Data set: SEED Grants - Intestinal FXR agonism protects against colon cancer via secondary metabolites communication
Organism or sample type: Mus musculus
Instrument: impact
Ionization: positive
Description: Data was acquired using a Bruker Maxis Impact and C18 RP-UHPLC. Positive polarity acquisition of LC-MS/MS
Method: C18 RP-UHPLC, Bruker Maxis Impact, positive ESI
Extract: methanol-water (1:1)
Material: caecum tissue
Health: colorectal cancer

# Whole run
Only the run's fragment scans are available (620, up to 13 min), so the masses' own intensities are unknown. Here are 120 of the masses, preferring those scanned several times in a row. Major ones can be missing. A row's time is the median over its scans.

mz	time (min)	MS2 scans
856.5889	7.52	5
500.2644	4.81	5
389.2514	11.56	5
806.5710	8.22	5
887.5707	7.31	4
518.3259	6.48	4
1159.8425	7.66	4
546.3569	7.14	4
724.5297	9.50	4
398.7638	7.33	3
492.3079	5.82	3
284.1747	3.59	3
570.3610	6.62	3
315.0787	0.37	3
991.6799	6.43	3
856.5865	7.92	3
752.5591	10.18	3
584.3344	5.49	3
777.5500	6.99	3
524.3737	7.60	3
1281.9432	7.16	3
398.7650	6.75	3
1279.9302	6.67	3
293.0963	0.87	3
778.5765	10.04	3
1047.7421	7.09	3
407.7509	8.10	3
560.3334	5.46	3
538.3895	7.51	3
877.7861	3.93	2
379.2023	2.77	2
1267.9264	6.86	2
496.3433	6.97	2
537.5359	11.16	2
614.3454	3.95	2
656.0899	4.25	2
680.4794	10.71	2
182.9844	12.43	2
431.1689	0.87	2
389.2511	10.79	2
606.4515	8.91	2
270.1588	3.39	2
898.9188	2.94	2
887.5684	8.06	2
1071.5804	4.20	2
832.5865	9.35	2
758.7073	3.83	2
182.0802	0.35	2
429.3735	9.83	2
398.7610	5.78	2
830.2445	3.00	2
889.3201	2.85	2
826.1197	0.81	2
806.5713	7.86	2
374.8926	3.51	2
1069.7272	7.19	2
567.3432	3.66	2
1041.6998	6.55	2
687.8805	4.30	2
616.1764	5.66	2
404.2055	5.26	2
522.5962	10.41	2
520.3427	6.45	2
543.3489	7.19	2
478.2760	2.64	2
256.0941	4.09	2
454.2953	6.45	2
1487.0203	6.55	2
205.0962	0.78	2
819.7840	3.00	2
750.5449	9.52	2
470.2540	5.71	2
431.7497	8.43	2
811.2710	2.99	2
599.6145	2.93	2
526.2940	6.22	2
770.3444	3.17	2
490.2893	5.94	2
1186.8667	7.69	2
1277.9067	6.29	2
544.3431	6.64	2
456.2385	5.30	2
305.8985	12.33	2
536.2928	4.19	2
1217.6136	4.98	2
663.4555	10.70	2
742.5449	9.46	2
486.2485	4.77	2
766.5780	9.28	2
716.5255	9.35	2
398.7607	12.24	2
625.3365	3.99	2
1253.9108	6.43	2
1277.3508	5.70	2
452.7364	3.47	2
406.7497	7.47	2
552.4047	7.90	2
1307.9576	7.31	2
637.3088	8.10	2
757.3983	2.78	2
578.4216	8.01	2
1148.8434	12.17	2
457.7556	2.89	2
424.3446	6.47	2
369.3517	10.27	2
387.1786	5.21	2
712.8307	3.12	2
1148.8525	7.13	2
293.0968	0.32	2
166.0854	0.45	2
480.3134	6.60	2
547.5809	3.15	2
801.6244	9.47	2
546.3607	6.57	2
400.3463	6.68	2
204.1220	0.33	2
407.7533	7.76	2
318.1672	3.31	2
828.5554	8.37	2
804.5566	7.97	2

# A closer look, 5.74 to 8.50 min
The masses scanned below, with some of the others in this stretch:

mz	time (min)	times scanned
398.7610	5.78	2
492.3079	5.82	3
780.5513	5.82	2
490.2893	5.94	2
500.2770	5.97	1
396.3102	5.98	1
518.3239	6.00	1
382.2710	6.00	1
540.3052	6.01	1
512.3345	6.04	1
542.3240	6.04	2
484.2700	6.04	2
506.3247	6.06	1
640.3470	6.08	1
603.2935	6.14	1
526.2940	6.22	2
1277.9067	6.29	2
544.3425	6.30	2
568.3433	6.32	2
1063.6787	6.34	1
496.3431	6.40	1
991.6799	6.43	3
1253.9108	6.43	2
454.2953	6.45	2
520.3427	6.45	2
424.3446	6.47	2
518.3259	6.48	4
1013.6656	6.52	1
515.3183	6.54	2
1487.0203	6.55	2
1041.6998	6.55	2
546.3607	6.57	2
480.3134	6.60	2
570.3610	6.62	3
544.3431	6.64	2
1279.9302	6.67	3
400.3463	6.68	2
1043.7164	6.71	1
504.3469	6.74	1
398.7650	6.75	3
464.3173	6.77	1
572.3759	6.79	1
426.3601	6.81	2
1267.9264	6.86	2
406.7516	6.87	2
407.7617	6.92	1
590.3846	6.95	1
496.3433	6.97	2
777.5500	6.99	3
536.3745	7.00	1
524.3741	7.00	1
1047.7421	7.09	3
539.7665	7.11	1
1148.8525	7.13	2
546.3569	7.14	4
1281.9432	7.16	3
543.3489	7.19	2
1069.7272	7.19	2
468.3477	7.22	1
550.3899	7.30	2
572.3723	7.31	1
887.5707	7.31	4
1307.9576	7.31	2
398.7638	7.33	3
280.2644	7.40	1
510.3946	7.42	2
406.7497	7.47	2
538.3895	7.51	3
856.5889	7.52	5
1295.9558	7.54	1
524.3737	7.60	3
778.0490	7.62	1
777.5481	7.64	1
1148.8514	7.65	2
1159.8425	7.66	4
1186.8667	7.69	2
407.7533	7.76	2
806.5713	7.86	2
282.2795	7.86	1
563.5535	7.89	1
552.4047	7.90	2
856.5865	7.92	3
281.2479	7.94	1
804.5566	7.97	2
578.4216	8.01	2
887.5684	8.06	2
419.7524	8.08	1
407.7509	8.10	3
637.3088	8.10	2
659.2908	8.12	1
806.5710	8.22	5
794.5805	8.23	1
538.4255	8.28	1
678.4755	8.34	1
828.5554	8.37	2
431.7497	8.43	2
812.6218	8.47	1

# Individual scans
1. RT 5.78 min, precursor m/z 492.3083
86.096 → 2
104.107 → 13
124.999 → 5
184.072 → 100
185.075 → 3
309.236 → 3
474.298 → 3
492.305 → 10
Assigned ions: 124.999 C2H6O4P+, 104.107 C5H14NO+. Lipid: LPC 16:2 (C24H46NO7P, [M+H]+).

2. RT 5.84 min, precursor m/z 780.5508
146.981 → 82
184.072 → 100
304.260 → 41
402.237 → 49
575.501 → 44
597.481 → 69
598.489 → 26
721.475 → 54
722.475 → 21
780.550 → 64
Assigned product ions: 721.475 C39H71NaO8P+, 146.981 C2H5NaO4P+. Ion formula C42H80NNaO8P+; adduct and structure open. Estimated probability 0.97. Class: Glycerophospholipids.

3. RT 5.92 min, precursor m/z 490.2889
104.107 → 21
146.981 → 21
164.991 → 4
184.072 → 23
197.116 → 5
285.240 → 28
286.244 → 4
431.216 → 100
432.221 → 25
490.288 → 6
The precursor loses C3H9N (trimethylamine) to 431.216. Diagnostic: 104.107 choline. Level 3: C22H46NO7P | [M+Na]+ | LPC 14:0 or isomer. Belongs to lysophosphatidylcholine.

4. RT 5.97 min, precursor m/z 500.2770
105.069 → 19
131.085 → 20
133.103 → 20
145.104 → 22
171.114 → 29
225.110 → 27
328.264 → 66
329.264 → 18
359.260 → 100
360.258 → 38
Fragment formulas: 359.260 C23H35O3+, 328.264 C22H34NO+. Lipid: LPE 20:5 (C25H42NO7P, [M+H]+). Double-bond position and branching are not determined.

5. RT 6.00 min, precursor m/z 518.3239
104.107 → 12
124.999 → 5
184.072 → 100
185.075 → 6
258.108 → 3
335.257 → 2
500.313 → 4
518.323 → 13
Assigned product ions: 500.313 C26H47NO6P+, 124.999 C2H6O4P+, 104.107 C5H14NO+. [M+H]+ of LPC 18:3, C26H48NO7P (rule-based lipid annotation).

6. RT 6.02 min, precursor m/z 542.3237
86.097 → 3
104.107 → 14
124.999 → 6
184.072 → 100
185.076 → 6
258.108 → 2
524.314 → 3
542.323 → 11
Peaks explained: 124.999 C2H6O4P+, 104.107 C5H14NO+. Fragments are those of a lysophosphatidylcholine. Mass fits LPC 20:5, C28H48NO7P, as [M+H]+.

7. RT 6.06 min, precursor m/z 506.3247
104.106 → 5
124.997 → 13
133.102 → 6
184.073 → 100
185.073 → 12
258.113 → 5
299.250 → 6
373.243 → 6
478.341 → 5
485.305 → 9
Likely formula C25H48NO7P ([M+H]+, ion C25H49NO7P+). Estimated probability 0.78. Class: Glycerophospholipids.

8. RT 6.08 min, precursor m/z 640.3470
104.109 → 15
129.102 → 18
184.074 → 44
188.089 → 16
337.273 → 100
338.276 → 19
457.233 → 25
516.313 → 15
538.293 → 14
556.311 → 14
Fragments with one fitting formula: 104.109 C5H14NO+. Formula: undetermined. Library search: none.

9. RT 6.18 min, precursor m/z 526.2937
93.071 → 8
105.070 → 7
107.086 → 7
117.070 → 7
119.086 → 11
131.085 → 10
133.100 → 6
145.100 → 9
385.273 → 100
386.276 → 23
Level 3: LPE 22:6 | C27H44NO7P | [M+H]+.

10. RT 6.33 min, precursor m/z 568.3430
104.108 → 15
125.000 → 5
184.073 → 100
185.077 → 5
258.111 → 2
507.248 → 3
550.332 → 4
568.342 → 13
Peaks explained: 125.000 C2H6O4P+, 104.108 C5H14NO+. Level 3: LPC 22:6 | C30H50NO7P | [M+H]+. Double-bond position and branching are not determined.

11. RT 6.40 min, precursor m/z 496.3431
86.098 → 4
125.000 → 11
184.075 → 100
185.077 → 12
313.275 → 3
Assigned product ions: 125.000 C2H6O4P+, 86.098 C5H12N+. Ion formula C24H51NO7P+; adduct and structure open. Estimated probability 0.99. Class: Glycerophospholipids.

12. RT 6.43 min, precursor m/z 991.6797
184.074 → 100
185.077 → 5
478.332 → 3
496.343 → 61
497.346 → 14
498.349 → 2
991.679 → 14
Ion formula C48H101N2O14P2+; adduct and structure open. Estimated probability 0.98. Class: Glycerophospholipids.

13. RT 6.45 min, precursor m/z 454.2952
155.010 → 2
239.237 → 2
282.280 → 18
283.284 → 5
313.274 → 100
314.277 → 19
Assigned product ions: 313.274 C19H37O3+, 282.280 C18H36NO+. Fragments are those of a lysophosphatidylethanolamine. Mass fits LPE 16:0, C21H44NO7P, as [M+H]+.

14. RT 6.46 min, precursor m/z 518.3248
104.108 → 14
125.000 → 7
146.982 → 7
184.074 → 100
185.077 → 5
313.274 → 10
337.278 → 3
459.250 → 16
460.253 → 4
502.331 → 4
Fragment formulas: 459.250 C21H41NaO7P+, 313.274 C19H37O3+, 104.108 C5H14NO+. Ion formula C24H50NNaO7P+; adduct and structure open. Estimated probability 1.00. Class: Glycerophospholipids.

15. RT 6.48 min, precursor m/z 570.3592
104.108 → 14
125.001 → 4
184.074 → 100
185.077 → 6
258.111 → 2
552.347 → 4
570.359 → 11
Assigned product ions: 125.001 C2H6O4P+, 104.108 C5H14NO+. lysophosphatidylcholine; LPC 22:5; C30H52NO7P; [M+H]+. The chain is known only by its carbons and double bonds.

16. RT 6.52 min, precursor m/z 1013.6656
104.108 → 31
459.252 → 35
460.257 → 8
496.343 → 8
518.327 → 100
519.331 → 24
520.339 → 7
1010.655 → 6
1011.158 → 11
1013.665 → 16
Ion formula C48H100N2NaO14P2+; adduct and structure open. Estimated probability 0.95. Class: Glycerophospholipids.

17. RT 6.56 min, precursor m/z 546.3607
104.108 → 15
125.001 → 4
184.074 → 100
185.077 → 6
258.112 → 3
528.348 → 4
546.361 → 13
Assigned product ions: 125.001 C2H6O4P+, 104.108 C5H14NO+. Ion formula C28H53NO7P+; adduct and structure open. Estimated probability 1.00. Class: Glycerophospholipids.

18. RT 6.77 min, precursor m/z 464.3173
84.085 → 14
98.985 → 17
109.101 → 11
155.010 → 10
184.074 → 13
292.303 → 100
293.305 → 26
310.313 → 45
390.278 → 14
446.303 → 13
Assigned product ions: 310.313 C20H40NO+, 292.303 C20H38N+, 98.985 H4O4P+. Likely formula C23H46NO6P ([M+H]+, ion C23H47NO6P+). Estimated probability 0.94. Class: Glycerophospholipids.
Ranked candidates for C23H46NO6P [M+H]+:
CCCCCC=CCC=CCCCCCCCCNCCOP(=O)(O)OCC(O)CO (in silico) 0.14
something else 0.86

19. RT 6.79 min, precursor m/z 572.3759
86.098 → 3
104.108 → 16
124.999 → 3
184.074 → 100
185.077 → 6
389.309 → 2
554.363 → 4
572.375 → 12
Fragments: 554.363 C30H53NO6P+, 104.108 C5H14NO+. Lipid: LPC 22:4 (C30H54NO7P, [M+H]+).

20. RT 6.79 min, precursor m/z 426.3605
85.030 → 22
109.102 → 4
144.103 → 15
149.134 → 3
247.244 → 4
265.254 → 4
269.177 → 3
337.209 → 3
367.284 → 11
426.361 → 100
Peaks explained: 367.284 C22H39O4+, 265.254 C18H33O+, 144.103 C7H14NO2+, 85.030 C4H5O2+. CAR 18:1, C25H47NO4, [M+H]+; acylcarnitine by its class-specific fragments.

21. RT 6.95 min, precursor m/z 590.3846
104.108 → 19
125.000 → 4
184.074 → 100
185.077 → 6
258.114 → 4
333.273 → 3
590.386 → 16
Ion formula C30H57NO8P+; adduct and structure open. Estimated probability 0.99. Class: Glycerophospholipids.

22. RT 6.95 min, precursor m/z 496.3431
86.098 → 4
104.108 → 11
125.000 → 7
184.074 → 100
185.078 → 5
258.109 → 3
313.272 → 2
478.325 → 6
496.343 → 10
Assigned ions: 125.000 C2H6O4P+, 104.108 C5H14NO+. Fragments are those of a lysophosphatidylcholine. Mass fits LPC 16:0, C24H50NO7P, as [M+H]+.

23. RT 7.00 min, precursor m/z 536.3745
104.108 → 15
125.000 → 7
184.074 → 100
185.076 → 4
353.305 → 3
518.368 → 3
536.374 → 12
Assigned product ions: 125.000 C2H6O4P+, 104.108 C5H14NO+. lysophosphatidylcholine; LPC 19:1; C27H54NO7P; [M+H]+.

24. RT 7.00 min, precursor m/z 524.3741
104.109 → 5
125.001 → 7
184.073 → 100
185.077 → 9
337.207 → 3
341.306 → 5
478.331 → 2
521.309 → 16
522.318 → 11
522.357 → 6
Assigned ions: 341.306 C21H41O3+, 125.001 C2H6O4P+, 104.109 C5H14NO+. Ion formula C26H55NO7P+; adduct and structure open. Estimated probability 1.00. Class: Glycerophospholipids.

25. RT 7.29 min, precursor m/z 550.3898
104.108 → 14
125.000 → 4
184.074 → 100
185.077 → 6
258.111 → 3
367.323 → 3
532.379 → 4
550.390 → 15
Assigned ions: 532.379 C28H55NO6P+, 125.000 C2H6O4P+, 104.108 C5H14NO+. LPC 20:1, C28H56NO7P, [M+H]+; lysophosphatidylcholine by its class-specific fragments.

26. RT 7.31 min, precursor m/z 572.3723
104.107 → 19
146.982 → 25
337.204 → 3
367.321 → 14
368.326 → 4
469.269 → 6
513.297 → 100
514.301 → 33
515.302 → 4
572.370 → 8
Comes out with scan 25, and together they fit one molecule, C28H56NO7P, as [M+H]+ there and [M+Na]+ here. So this ion is probably C28H56NNaO7P+.

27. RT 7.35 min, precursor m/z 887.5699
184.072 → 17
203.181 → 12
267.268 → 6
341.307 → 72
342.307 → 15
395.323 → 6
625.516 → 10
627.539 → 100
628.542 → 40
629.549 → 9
Assigned product ions: 627.539 C41H71O4+, 341.307 C21H41O3+. Likely formula C47H83O13P ([M+H]+, ion C47H84O13P+). Estimated probability 0.96. Class: Glycerophospholipids.

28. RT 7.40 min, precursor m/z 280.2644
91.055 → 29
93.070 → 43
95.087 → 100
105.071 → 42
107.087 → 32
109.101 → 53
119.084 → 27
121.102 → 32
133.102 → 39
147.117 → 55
Fragments: 147.117 C11H15+, 133.102 C10H13+, 109.101 C8H13+, 105.071 C8H9+, 95.087 C7H11+, 93.070 C7H9+. Ion formula C18H34NO+; adduct and structure open. Estimated probability 0.99.

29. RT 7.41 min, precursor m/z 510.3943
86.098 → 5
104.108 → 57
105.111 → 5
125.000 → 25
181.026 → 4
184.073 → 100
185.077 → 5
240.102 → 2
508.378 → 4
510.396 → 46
Peaks explained: 125.000 C2H6O4P+, 104.108 C5H14NO+, 86.098 C5H12N+. [M+H]+ of LPC O-18:0, C26H56NO6P; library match, given at the level the spectrum supports. The spectrum gives chain length, not branching or attachment site. Compound class: ether lysophosphatidylcholine.

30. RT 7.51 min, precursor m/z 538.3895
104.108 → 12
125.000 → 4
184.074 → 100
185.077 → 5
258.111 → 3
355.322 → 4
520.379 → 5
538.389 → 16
Assigned product ions: 520.379 C27H55NO6P+, 355.322 C22H43O3+, 104.108 C5H14NO+. Fragments are those of a lysophosphatidylcholine. Mass fits LPC 19:0, C27H56NO7P, as [M+H]+.

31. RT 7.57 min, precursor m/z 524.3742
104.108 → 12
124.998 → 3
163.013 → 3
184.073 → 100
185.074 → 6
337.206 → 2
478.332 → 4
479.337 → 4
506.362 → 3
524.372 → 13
LPC 18:0, C26H54NO7P, [M+H]+; lysophosphatidylcholine by its class-specific fragments. The spectrum gives chain length, not branching or attachment site.

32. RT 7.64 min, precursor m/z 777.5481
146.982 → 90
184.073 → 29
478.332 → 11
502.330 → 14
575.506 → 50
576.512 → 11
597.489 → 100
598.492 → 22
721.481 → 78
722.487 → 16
Losses from the precursor: C4H8 to 721.481, C6H12O6 to 597.489. Formula: undetermined. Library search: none.

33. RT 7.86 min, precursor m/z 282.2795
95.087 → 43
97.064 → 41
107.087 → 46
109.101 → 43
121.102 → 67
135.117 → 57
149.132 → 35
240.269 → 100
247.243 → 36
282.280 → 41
Peaks explained: 240.269 C16H34N+, 121.102 C9H13+. Ion formula C18H36NO+; adduct and structure open. Estimated probability 1.00. Class: Fatty Acyls.

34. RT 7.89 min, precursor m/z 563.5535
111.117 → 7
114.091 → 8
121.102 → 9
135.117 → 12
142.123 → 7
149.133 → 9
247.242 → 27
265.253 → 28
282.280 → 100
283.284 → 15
Fragment formulas: 282.280 C18H36NO+, 265.253 C18H33O+. Ion formula C36H71N2O2+; adduct and structure open. Estimated probability 1.00. Class: Fatty Acyls.

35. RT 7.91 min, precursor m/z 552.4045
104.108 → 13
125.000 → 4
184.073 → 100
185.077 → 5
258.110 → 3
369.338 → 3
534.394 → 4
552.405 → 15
Assigned ions: 534.394 C28H57NO6P+, 104.108 C5H14NO+. LPC 20:0, C28H58NO7P, [M+H]+; lysophosphatidylcholine by its class-specific fragments.

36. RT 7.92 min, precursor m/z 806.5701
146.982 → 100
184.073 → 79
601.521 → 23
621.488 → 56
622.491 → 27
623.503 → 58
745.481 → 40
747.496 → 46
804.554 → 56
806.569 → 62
Losses from the precursor: C3H9N to 747.496. Tentative composition C46H81NO8P+. This scan alone may not settle the call. Estimated probability 0.89.

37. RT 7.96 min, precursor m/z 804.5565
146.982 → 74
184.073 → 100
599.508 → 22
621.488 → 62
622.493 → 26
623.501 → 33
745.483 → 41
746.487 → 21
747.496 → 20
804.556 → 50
Assigned product ions: 747.496 C41H73NaO8P+, 745.483 C41H71NaO8P+, 146.982 C2H5NaO4P+. Ion formula C44H80NNaO8P+; adduct and structure open. Estimated probability 0.98. Class: Glycerophospholipids.

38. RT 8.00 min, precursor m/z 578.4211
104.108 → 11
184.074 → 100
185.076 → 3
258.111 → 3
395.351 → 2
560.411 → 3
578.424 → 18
Level 3: LPC 22:1 | C30H60NO7P | [M+H]+.

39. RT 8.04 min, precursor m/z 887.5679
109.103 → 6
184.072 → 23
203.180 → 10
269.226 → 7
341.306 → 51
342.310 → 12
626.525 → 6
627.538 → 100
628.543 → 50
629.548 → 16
Peaks explained: 627.538 C41H71O4+, 341.306 C21H41O3+, 269.226 C20H29+, 203.180 C15H23+, 109.103 C8H13+. Likely formula C47H83O13P ([M+H]+, ion C47H84O13P+). Estimated probability 0.96. Class: Glycerophospholipids.

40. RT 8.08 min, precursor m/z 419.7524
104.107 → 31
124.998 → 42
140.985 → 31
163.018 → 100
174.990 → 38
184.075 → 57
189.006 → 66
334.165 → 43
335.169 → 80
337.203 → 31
Fragments with one fitting formula: 104.107 C5H14NO+. Formula: undetermined. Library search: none.

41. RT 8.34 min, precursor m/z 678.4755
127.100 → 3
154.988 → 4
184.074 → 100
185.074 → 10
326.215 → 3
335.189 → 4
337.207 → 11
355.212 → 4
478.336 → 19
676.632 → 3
Tentatively the lipid PC 27:1;O (C35H68NO9P, [M+H]+). This ion alone may not settle the call. Estimated probability 0.68.

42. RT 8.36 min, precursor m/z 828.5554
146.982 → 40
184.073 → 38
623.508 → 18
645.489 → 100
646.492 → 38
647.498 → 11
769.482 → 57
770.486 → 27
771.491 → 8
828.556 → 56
Fragments: 769.482 C43H71NaO8P+, 146.982 C2H5NaO4P+. Ion formula C46H80NNaO8P+; adduct and structure open. Estimated probability 0.98. Class: Glycerophospholipids.

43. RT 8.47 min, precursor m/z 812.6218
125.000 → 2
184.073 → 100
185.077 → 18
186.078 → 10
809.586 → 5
Fragments are those of a phosphatidylcholine. Mass fits PC 38:3, C46H86NO8P, as [M+H]+.

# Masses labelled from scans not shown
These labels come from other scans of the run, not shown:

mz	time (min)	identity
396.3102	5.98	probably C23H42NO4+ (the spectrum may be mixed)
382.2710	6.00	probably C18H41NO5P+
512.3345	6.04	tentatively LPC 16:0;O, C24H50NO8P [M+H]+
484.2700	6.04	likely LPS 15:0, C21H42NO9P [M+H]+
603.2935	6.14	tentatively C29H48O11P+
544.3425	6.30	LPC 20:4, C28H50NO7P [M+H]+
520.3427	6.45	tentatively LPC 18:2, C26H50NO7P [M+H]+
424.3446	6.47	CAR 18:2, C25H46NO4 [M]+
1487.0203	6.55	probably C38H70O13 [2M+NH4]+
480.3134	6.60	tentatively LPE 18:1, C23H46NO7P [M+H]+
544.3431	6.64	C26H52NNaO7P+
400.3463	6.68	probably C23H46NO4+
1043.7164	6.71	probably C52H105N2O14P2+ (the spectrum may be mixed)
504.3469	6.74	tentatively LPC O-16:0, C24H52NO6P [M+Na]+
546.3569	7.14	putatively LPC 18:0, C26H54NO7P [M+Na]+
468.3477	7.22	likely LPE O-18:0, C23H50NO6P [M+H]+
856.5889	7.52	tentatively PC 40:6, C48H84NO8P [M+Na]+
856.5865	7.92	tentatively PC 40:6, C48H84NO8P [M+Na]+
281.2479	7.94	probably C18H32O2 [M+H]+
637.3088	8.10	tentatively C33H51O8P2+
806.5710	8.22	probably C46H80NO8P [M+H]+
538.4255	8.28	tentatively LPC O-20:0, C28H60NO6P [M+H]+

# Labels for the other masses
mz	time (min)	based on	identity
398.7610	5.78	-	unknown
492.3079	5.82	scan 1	LPC 16:2, C24H46NO7P [M+H]+
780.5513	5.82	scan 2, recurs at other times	C42H80NNaO8P+ (perhaps background, or a peak's tail)
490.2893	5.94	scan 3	tentatively LPC 14:0 or an isomer, C22H46NO7P [M+Na]+
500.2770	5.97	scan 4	LPE 20:5, C25H42NO7P [M+H]+
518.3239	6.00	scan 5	LPC 18:3, C26H48NO7P [M+H]+
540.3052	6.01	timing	probably [M+Na]+ of the molecule that gives 518.3239 (LPC 18:3)
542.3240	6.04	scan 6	LPC 20:5, C28H48NO7P [M+H]+
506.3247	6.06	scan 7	probably C25H48NO7P [M+H]+
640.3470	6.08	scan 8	unknown
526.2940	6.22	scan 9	LPE 22:6, C27H44NO7P [M+H]+
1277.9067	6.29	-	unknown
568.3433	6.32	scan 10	LPC 22:6, C30H50NO7P [M+H]+
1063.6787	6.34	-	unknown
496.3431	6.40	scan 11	C24H51NO7P+
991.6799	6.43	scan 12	C48H101N2O14P2+
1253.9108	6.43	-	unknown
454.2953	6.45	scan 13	LPE 16:0, C21H44NO7P [M+H]+
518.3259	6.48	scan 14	C24H50NNaO7P+
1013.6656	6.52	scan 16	C48H100N2NaO14P2+
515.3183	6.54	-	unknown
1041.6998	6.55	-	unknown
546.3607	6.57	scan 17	C28H53NO7P+
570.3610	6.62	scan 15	LPC 22:5, C30H52NO7P [M+H]+
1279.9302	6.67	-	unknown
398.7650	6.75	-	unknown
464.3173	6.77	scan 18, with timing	probably C23H46NO6P [M+H]+, though it may just be [M+K]+ of the molecule that gives 426.3601 (CAR 18:1)
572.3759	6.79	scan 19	LPC 22:4, C30H54NO7P [M+H]+
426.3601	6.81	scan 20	CAR 18:1, C25H47NO4 [M+H]+
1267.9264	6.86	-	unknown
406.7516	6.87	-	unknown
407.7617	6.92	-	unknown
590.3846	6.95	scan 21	C30H57NO8P+
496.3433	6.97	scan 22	LPC 16:0, C24H50NO7P [M+H]+
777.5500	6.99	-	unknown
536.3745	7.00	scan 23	LPC 19:1, C27H54NO7P [M+H]+
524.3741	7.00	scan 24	C26H55NO7P+
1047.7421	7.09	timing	probably [2M+H]+ of the molecule that gives 546.3569 (putatively LPC 18:0)
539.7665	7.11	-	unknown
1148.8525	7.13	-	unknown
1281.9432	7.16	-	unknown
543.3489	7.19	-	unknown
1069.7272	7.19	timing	probably [2M+Na]+ of the molecule that gives 546.3569 (putatively LPC 18:0)
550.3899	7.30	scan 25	LPC 20:1, C28H56NO7P [M+H]+
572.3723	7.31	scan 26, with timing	probably [M+Na]+ of the molecule that gives 550.3899 (LPC 20:1)
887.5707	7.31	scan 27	probably C47H83O13P [M+H]+
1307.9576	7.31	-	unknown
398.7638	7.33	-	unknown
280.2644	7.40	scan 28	C18H34NO+
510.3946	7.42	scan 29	putatively LPC O-18:0, C26H56NO6P [M+H]+
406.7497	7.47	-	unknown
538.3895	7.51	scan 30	LPC 19:0, C27H56NO7P [M+H]+
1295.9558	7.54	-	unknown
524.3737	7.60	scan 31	LPC 18:0, C26H54NO7P [M+H]+
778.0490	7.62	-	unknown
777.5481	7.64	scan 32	unknown
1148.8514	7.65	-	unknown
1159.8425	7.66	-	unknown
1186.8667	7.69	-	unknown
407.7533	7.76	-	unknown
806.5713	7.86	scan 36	tentatively C46H81NO8P+
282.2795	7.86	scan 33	C18H36NO+
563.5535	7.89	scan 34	C36H71N2O2+
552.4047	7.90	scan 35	LPC 20:0, C28H58NO7P [M+H]+
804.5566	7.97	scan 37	C44H80NNaO8P+
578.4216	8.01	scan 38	LPC 22:1, C30H60NO7P [M+H]+
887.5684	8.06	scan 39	probably C47H83O13P [M+H]+
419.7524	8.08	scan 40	unknown
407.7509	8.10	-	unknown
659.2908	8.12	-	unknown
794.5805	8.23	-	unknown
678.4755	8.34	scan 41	tentatively PC 27:1;O, C35H68NO9P [M+H]+
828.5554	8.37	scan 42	C46H80NNaO8P+
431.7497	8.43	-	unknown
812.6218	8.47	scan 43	PC 38:3, C46H86NO8P [M+H]+

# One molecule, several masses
- At 6.00 min, 2 masses probably come from one molecule, LPC 18:3 (C26H48NO7P): 518.3239 [M+H]+ and 540.3052 [M+Na]+.
- At 7.14 min, 3 masses probably come from one molecule, putatively LPC 18:0 (C26H54NO7P): 546.3569 [M+Na]+, 1047.7421 [2M+H]+ and 1069.7272 [2M+Na]+.
- At 7.30 min, 2 masses probably come from one molecule, LPC 20:1 (C28H56NO7P): 550.3899 [M+H]+ and 572.3723 [M+Na]+.